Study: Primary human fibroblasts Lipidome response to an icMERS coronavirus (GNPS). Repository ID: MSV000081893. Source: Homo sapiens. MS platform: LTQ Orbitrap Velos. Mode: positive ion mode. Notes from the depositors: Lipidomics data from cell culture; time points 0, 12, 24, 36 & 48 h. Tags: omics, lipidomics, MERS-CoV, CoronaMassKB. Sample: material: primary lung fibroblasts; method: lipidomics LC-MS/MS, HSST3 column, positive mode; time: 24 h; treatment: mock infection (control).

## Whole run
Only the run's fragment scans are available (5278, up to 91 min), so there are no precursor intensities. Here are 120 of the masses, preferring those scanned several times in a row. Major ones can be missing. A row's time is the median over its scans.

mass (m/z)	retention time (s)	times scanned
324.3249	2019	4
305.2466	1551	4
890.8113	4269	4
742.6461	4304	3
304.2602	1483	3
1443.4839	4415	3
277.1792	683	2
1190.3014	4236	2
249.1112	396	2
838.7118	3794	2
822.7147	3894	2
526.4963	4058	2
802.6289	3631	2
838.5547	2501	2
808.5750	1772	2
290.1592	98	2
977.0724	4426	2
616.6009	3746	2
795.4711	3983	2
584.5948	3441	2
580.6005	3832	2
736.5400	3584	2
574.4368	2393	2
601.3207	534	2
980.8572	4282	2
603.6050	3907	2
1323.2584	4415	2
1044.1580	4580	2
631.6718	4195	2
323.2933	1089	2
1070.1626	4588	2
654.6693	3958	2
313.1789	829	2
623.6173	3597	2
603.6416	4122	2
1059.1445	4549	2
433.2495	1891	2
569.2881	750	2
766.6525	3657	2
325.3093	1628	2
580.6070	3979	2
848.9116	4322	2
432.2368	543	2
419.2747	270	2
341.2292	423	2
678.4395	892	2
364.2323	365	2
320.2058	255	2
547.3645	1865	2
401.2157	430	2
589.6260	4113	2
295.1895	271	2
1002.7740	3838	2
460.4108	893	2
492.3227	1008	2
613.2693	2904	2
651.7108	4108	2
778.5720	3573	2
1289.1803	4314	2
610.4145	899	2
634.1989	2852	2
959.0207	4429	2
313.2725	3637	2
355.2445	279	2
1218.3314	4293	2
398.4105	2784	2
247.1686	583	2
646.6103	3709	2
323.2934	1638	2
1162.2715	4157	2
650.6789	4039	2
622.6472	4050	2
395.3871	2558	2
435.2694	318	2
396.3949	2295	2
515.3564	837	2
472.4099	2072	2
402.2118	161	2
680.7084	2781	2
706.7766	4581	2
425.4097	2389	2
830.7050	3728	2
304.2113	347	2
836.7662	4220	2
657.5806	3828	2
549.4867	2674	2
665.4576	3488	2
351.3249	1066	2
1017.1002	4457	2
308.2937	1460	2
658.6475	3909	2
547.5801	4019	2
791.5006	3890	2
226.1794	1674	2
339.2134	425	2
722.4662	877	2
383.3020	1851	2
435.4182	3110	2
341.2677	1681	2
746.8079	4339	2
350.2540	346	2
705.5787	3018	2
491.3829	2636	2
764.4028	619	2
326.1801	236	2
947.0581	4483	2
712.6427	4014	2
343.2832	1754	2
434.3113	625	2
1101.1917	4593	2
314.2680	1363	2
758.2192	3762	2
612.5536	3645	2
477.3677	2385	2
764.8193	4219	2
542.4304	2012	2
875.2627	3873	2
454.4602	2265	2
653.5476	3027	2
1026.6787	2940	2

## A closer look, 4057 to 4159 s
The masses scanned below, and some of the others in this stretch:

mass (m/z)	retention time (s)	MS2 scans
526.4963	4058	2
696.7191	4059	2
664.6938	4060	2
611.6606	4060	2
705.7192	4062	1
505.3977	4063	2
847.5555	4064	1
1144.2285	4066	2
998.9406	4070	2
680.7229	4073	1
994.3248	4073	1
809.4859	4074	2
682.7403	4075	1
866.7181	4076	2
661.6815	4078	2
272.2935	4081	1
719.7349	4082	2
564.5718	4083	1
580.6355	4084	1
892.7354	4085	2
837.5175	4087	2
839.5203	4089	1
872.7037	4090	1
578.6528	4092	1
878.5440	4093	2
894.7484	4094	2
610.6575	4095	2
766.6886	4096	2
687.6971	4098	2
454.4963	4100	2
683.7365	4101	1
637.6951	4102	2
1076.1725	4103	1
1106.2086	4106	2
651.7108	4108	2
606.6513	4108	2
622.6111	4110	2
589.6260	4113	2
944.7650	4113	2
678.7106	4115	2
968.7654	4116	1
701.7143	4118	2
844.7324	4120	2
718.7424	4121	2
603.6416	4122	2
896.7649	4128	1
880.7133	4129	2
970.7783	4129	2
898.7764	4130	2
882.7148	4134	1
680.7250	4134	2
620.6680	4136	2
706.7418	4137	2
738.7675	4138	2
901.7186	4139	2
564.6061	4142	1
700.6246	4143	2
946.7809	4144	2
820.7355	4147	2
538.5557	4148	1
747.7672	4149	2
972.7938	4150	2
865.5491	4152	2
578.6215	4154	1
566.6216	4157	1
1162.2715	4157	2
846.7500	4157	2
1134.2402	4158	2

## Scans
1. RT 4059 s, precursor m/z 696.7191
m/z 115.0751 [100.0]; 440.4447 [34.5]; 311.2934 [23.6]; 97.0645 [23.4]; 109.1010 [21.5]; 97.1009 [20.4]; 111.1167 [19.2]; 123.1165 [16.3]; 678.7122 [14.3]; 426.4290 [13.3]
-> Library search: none. Formula candidates: C45H94NO3+ 0.78. The first would be C45H93NO3 as [M+H]+. If C45H94NO3+: assigned ions: 678.7122 C45H92NO2+, 440.4447 C28H58NO2+, 426.4290 C27H56NO2+, 311.2934 C20H39O2+, 123.1165 C9H15+, 115.0751 C6H11O2+, 111.1167 C8H15+, 109.1010 C8H13+, 97.1009 C7H13+, 97.0645 C6H9O+. Losses from the precursor: H2O to 678.7122.

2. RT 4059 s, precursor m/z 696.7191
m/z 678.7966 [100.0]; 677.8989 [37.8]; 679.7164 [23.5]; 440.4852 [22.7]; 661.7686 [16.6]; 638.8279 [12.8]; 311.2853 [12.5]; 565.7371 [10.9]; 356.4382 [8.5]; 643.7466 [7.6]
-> Reads as inorganic or metal-containing ion. (p = 0.65)

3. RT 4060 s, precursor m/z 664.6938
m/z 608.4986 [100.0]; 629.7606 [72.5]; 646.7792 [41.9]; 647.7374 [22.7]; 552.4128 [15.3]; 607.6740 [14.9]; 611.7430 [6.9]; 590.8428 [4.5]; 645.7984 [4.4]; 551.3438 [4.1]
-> Tentative composition C44H90NO2+. This scan alone may not settle the call. Much of the strong signal is not assigned to this ion.

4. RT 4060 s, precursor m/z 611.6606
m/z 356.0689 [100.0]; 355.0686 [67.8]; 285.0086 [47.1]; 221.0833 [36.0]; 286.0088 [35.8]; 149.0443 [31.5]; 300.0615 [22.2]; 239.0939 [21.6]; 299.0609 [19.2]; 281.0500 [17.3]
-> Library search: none. Formula: undetermined.

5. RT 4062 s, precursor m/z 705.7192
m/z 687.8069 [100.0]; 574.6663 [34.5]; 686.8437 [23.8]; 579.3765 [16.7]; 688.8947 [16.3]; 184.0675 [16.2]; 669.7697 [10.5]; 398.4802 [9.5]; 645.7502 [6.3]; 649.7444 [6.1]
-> Tentative composition C46H93N2O2+. Another ion of the same compound would help confirm this.

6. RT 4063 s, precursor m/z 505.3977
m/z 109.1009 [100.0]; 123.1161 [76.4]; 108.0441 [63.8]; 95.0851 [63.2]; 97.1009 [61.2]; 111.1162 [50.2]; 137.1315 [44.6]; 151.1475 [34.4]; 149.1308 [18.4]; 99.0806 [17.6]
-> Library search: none. Formula candidates: C30H53N2O4+ 0.86. The first would be C30H52N2O4 as [M+H]+. If C30H53N2O4+: assigned ions: 151.1475 C11H19+, 137.1315 C10H17+, 123.1161 C9H15+, 111.1162 C8H15+, 109.1009 C8H13+, 108.0441 C6H6NO+, 99.0806 C6H11O+, 97.1009 C7H13+, 95.0851 C7H11+.

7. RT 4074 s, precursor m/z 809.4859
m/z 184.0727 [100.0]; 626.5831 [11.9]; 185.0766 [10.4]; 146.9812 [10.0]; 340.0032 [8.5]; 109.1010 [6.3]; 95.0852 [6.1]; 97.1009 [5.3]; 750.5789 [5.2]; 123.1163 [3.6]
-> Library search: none. Formula: undetermined. By mass alone: 109.1010 C8H13+, 97.1009 C7H13+, 95.0852 C7H11+.

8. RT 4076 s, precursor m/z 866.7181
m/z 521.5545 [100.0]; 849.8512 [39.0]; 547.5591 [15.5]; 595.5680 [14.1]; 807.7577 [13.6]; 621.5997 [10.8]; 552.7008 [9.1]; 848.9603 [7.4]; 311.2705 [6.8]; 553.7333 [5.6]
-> Tentative composition C55H96NO6+. (p = 0.59).
Assigned peaks: 595.5680 C41H73NO+•

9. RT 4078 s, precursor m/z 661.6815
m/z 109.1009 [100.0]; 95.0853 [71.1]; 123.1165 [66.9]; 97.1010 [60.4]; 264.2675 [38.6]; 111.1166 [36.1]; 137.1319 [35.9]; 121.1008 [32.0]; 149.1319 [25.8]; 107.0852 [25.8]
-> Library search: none. Formula candidates: C45H89O2+ 0.63. The first would be C45H88O2 as [M+H]+. If C45H89O2+: peaks explained: 149.1319 C11H17+, 137.1319 C10H17+, 123.1165 C9H15+, 121.1008 C9H13+, 111.1166 C8H15+, 109.1009 C8H13+, 107.0852 C8H11+, 97.1010 C7H13+, 95.0853 C7H11+.

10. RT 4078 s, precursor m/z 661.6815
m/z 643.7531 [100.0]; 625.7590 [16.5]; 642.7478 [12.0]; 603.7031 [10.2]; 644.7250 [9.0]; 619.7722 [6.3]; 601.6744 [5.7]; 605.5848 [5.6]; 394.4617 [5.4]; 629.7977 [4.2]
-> Reads as inorganic or metal-containing ion. (p = 0.65)

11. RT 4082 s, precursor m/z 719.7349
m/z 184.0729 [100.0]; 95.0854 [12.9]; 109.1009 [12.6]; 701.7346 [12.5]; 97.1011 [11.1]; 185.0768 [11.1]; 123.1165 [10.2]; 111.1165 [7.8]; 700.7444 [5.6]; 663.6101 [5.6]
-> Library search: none. Formula: undetermined. By mass alone: 123.1165 C9H15+, 111.1165 C8H15+, 109.1009 C8H13+, 97.1011 C7H13+, 95.0854 C7H11+.

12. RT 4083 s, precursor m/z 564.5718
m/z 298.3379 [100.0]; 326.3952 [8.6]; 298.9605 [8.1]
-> Tentative composition C37H74NO2+. This scan alone may not settle the call. Much of the strong signal is not assigned to this ion.

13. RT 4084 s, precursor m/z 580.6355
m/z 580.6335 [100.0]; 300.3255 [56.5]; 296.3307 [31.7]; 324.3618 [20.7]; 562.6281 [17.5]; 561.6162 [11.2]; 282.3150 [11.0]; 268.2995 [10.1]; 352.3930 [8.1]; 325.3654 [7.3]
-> Likely formula C39H81NO ([M+H]+, ion C39H82NO+). (p = 0.73). Likely class: Organonitrogen compounds.
Assigned peaks: 580.6335 precursor | 562.6281 C39H80N+ (H2O lost) | 352.3930 C24H50N+ | 324.3618 C22H46N+ | 300.3255 C19H42NO+ | 296.3307 C20H42N+ | 282.3150 C19H40N+ | 268.2995 C18H38N+

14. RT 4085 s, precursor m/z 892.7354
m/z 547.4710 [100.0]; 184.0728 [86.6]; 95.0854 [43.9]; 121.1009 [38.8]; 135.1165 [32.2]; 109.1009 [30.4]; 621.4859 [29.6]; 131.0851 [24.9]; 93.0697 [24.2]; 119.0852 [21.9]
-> Lipid: TG 54:8 (C57H94O6, [M+NH4]+).
Assigned peaks: 621.4859 C41H65O4+ | 547.4710 C35H63O4+ | 135.1165 C10H15+ | 131.0851 C10H11+ | 121.1009 C9H13+ | 119.0852 C9H11+ | 109.1009 C8H13+ | 95.0854 C7H11+ | 93.0697 C7H9+

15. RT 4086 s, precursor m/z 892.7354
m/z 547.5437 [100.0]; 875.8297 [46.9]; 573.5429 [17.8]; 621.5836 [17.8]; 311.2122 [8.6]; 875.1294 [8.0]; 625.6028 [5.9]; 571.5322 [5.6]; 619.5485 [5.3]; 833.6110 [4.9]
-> Tentative composition C57H98NO6+.
Assigned peaks: 621.5836 C43H75NO+• | 573.5429 C35H73O5+ | 547.5437 C37H71O2+

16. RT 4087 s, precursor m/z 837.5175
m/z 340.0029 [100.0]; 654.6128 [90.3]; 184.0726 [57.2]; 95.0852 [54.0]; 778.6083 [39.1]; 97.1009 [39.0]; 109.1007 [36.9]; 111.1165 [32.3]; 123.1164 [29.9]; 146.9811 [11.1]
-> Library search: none. Formula: undetermined. By mass alone: 123.1164 C9H15+, 111.1165 C8H15+, 109.1007 C8H13+, 97.1009 C7H13+, 95.0852 C7H11+.

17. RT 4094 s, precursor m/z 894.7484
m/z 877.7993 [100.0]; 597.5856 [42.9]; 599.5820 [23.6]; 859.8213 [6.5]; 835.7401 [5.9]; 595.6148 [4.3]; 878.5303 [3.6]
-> Tentative composition C57H100NO6+. Much of the strong signal is not assigned to this ion.

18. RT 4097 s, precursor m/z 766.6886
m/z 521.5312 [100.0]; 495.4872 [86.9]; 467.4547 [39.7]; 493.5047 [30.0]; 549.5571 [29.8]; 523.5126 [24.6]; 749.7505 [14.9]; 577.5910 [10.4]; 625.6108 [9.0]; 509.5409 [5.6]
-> Composition C47H92NO6+; not identified further. This scan alone may not settle the call.

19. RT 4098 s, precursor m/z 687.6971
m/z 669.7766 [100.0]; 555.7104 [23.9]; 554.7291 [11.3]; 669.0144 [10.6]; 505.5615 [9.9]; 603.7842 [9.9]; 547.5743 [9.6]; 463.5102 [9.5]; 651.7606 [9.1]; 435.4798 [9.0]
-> Reads as inorganic or metal-containing ion. (p = 0.65)

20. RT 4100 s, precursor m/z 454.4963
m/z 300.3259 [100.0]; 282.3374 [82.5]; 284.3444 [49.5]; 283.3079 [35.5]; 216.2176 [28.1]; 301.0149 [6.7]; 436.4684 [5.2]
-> Composition C30H64NO+; not identified further. This scan alone may not settle the call.

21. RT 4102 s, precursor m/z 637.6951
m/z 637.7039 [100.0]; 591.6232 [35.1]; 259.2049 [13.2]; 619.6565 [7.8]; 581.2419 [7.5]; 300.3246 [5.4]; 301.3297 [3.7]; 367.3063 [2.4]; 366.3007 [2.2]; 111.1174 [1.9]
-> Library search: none. Formula: undetermined. By mass alone: 111.1174 C8H15+.

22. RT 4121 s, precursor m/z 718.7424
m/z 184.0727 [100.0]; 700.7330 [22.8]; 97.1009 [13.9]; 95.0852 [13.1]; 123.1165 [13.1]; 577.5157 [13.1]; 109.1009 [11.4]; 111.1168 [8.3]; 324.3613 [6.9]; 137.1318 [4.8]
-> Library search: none. Formula: undetermined. Losses from the precursor: H2O to 700.7330. By mass alone: 123.1165 C9H15+, 111.1168 C8H15+, 109.1009 C8H13+, 97.1009 C7H13+, 95.0852 C7H11+.

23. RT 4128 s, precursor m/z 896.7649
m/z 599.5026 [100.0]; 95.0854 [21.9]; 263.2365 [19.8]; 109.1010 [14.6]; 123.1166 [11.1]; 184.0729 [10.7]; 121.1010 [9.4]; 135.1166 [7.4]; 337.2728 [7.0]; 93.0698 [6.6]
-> triacylglycerol; TG 54:6; C57H98O6; [M+NH4]+.
Assigned peaks: 599.5026 C39H67O4+ | 337.2728 C21H37O3+ | 263.2365 C18H31O+ | 135.1166 C10H15+ | 123.1166 C9H15+ | 121.1010 C9H13+ | 109.1010 C8H13+ | 95.0854 C7H11+ | 93.0698 C7H9+

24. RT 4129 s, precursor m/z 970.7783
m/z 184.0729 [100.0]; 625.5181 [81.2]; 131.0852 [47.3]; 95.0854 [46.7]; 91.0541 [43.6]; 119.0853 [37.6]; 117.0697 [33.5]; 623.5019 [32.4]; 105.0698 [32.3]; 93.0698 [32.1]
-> [M+NH4]+ of TG 60:11, C63H100O6 (rule-based lipid annotation).
Assigned peaks: 625.5181 C41H69O4+ | 623.5019 C41H67O4+ | 131.0852 C10H11+ | 119.0853 C9H11+ | 117.0697 C9H9+ | 105.0698 C8H9+ | 95.0854 C7H11+ | 93.0698 C7H9+ | 91.0541 C7H7+

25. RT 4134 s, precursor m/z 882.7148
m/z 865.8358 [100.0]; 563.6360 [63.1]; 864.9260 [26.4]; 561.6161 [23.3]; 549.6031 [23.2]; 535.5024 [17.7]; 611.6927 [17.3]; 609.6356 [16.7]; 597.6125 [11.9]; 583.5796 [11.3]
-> Tentative composition C52H99NO7P+. The selected precursor is its M+2 isotope peak.

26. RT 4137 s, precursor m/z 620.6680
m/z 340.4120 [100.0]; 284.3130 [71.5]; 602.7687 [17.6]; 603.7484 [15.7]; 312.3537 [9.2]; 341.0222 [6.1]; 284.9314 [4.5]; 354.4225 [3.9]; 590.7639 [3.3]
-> Tentative composition C42H86NO+. This scan alone may not settle the call.

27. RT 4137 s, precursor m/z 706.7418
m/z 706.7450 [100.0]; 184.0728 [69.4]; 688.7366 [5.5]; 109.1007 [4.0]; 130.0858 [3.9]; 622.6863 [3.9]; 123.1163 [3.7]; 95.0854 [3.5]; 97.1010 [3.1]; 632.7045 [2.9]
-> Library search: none. Formula: undetermined. By mass alone: 123.1163 C9H15+, 109.1007 C8H13+, 95.0854 C7H11+.

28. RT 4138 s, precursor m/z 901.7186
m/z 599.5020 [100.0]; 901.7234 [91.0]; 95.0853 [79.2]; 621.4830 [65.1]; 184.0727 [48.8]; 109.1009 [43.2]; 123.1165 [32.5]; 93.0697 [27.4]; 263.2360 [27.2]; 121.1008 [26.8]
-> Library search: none. Formula: undetermined. By mass alone: 123.1165 C9H15+, 121.1008 C9H13+, 109.1009 C8H13+, 95.0853 C7H11+, 93.0697 C7H9+.

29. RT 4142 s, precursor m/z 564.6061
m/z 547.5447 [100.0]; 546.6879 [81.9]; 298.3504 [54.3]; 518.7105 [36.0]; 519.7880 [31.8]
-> Tentative composition C38H78NO+. This scan alone may not settle the call.

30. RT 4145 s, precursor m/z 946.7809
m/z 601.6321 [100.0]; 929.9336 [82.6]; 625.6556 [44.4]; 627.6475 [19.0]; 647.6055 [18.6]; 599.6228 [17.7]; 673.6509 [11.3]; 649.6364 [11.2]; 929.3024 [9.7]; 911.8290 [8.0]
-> Tentative composition C61H104NO6+.

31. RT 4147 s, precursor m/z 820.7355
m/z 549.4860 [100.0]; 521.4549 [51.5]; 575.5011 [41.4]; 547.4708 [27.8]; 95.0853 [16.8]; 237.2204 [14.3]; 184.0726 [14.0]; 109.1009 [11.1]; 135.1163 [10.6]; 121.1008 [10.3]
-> Lipid: TG 48:2 (C51H94O6, [M+NH4]+). Only the total of carbons and double bonds is known.
Assigned peaks: 575.5011 C37H67O4+ | 549.4860 C35H65O4+ | 547.4708 C35H63O4+ | 521.4549 C33H61O4+ | 237.2204 C16H29O+ | 135.1163 C10H15+ | 121.1008 C9H13+ | 109.1009 C8H13+ | 95.0853 C7H11+

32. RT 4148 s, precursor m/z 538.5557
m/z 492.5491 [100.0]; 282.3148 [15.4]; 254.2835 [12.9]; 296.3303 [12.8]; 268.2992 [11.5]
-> Likely formula C35H71NO2 ([M+H]+, ion C35H72NO2+). (p = 0.99). Likely class: Carboxylic acids and derivatives.
Chance of each structure for C35H71NO2 [M+H]+: CCCCCCCCCCCCCCCCCC(NCCCCCCCCCCCCCCCC)C(=O)O (in silico) (0.05) | CCCCCCCCCCCCCCCCCCNC(CCCCCCCCCCCCCCC)C(=O)O (in silico) (0.04) | CCCCCCCCCCCCCCCCCCC(NCCCCCCCCCCCCCCC)C(=O)O (in silico) (0.03) | something else (0.88)
Assigned peaks: 492.5491 C34H70N+ (CH2O2 lost) | 296.3303 C20H42N+ | 282.3148 C19H40N+ | 268.2992 C18H38N+ | 254.2835 C17H36N+

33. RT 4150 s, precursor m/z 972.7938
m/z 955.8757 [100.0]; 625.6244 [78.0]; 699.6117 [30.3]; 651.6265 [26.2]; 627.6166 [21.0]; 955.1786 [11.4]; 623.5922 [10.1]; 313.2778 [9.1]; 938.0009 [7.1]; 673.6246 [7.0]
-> Tentative composition C63H106NO6+. This scan alone may not settle the call. (p = 0.73).
Assigned peaks: 699.6117 C45H81NO4+• | 673.6246 C48H81O+ | 651.6265 C42H83O4+ | 625.6244 C44H81O+

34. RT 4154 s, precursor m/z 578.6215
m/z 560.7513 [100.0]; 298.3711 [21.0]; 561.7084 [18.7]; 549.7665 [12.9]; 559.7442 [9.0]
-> Reads as inorganic or metal-containing ion. This scan alone may not settle the call. (p = 0.78)

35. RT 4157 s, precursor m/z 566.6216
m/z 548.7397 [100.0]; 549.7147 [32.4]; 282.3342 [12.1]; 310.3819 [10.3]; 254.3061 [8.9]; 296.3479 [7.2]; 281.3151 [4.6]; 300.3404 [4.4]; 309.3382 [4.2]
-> Reads as inorganic or metal-containing ion. This scan alone may not settle the call. (p = 0.78)

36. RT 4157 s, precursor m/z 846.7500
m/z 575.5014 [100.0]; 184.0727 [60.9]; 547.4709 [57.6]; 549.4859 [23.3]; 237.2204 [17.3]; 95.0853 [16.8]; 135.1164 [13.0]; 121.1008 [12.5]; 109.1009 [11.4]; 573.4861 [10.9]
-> Lipid: TG 50:3 (C53H96O6, [M+NH4]+).
Assigned peaks: 575.5014 C37H67O4+ | 573.4861 C37H65O4+ | 549.4859 C35H65O4+ | 547.4709 C35H63O4+ | 237.2204 C16H29O+ | 135.1164 C10H15+ | 121.1008 C9H13+ | 109.1009 C8H13+ | 95.0853 C7H11+

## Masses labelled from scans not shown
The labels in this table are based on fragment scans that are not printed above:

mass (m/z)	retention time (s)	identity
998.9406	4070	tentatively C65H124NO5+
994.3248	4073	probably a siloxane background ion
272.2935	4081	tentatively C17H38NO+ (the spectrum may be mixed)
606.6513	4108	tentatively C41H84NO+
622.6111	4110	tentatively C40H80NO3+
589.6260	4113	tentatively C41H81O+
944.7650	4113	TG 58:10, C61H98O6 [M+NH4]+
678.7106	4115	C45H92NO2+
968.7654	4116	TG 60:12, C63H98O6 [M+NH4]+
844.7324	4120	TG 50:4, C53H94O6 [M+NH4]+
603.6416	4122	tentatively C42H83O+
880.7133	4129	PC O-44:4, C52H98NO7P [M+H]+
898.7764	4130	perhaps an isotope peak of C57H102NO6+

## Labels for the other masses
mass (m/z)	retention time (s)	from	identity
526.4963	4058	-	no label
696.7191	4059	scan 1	no label
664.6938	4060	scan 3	tentatively C44H90NO2+ (the spectrum may be mixed)
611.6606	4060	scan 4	no label
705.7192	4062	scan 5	tentatively C46H93N2O2+
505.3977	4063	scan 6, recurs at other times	no label (perhaps background, or a peak's tail)
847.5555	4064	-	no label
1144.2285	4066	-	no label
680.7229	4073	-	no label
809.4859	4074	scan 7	no label
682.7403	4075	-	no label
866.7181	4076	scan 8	tentatively C55H96NO6+
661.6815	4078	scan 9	no label
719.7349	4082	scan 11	no label
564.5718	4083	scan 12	tentatively C37H74NO2+ (the spectrum may be mixed)
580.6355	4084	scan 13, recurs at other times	probably C39H81NO [M+H]+ (perhaps background, or a peak's tail)
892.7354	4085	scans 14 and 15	TG 54:8, C57H94O6 [M+NH4]+
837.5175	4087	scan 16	no label
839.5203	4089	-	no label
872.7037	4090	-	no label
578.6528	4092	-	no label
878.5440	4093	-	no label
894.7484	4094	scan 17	tentatively C57H100NO6+ (the spectrum may be mixed)
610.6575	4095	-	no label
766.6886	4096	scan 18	probably C47H92NO6+
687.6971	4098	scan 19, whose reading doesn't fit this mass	no label
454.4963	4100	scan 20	probably C30H64NO+
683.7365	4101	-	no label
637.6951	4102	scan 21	no label
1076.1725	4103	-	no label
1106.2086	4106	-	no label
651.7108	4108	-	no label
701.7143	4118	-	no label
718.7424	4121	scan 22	no label
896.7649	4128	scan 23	TG 54:6, C57H98O6 [M+NH4]+
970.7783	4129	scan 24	TG 60:11, C63H100O6 [M+NH4]+
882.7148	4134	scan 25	perhaps an isotope peak of C52H99NO7P+
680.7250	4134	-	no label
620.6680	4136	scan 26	tentatively C42H86NO+
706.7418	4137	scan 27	no label
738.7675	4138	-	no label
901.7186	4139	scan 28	no label
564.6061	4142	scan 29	tentatively C38H78NO+
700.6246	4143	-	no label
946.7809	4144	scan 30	tentatively C61H104NO6+
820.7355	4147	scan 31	TG 48:2, C51H94O6 [M+NH4]+
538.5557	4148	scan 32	probably C35H71NO2 [M+H]+
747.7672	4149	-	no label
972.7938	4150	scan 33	tentatively C63H106NO6+
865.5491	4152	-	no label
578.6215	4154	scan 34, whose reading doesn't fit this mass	no label
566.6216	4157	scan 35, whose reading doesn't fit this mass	no label
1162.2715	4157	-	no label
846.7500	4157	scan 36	TG 50:3, C53H96O6 [M+NH4]+
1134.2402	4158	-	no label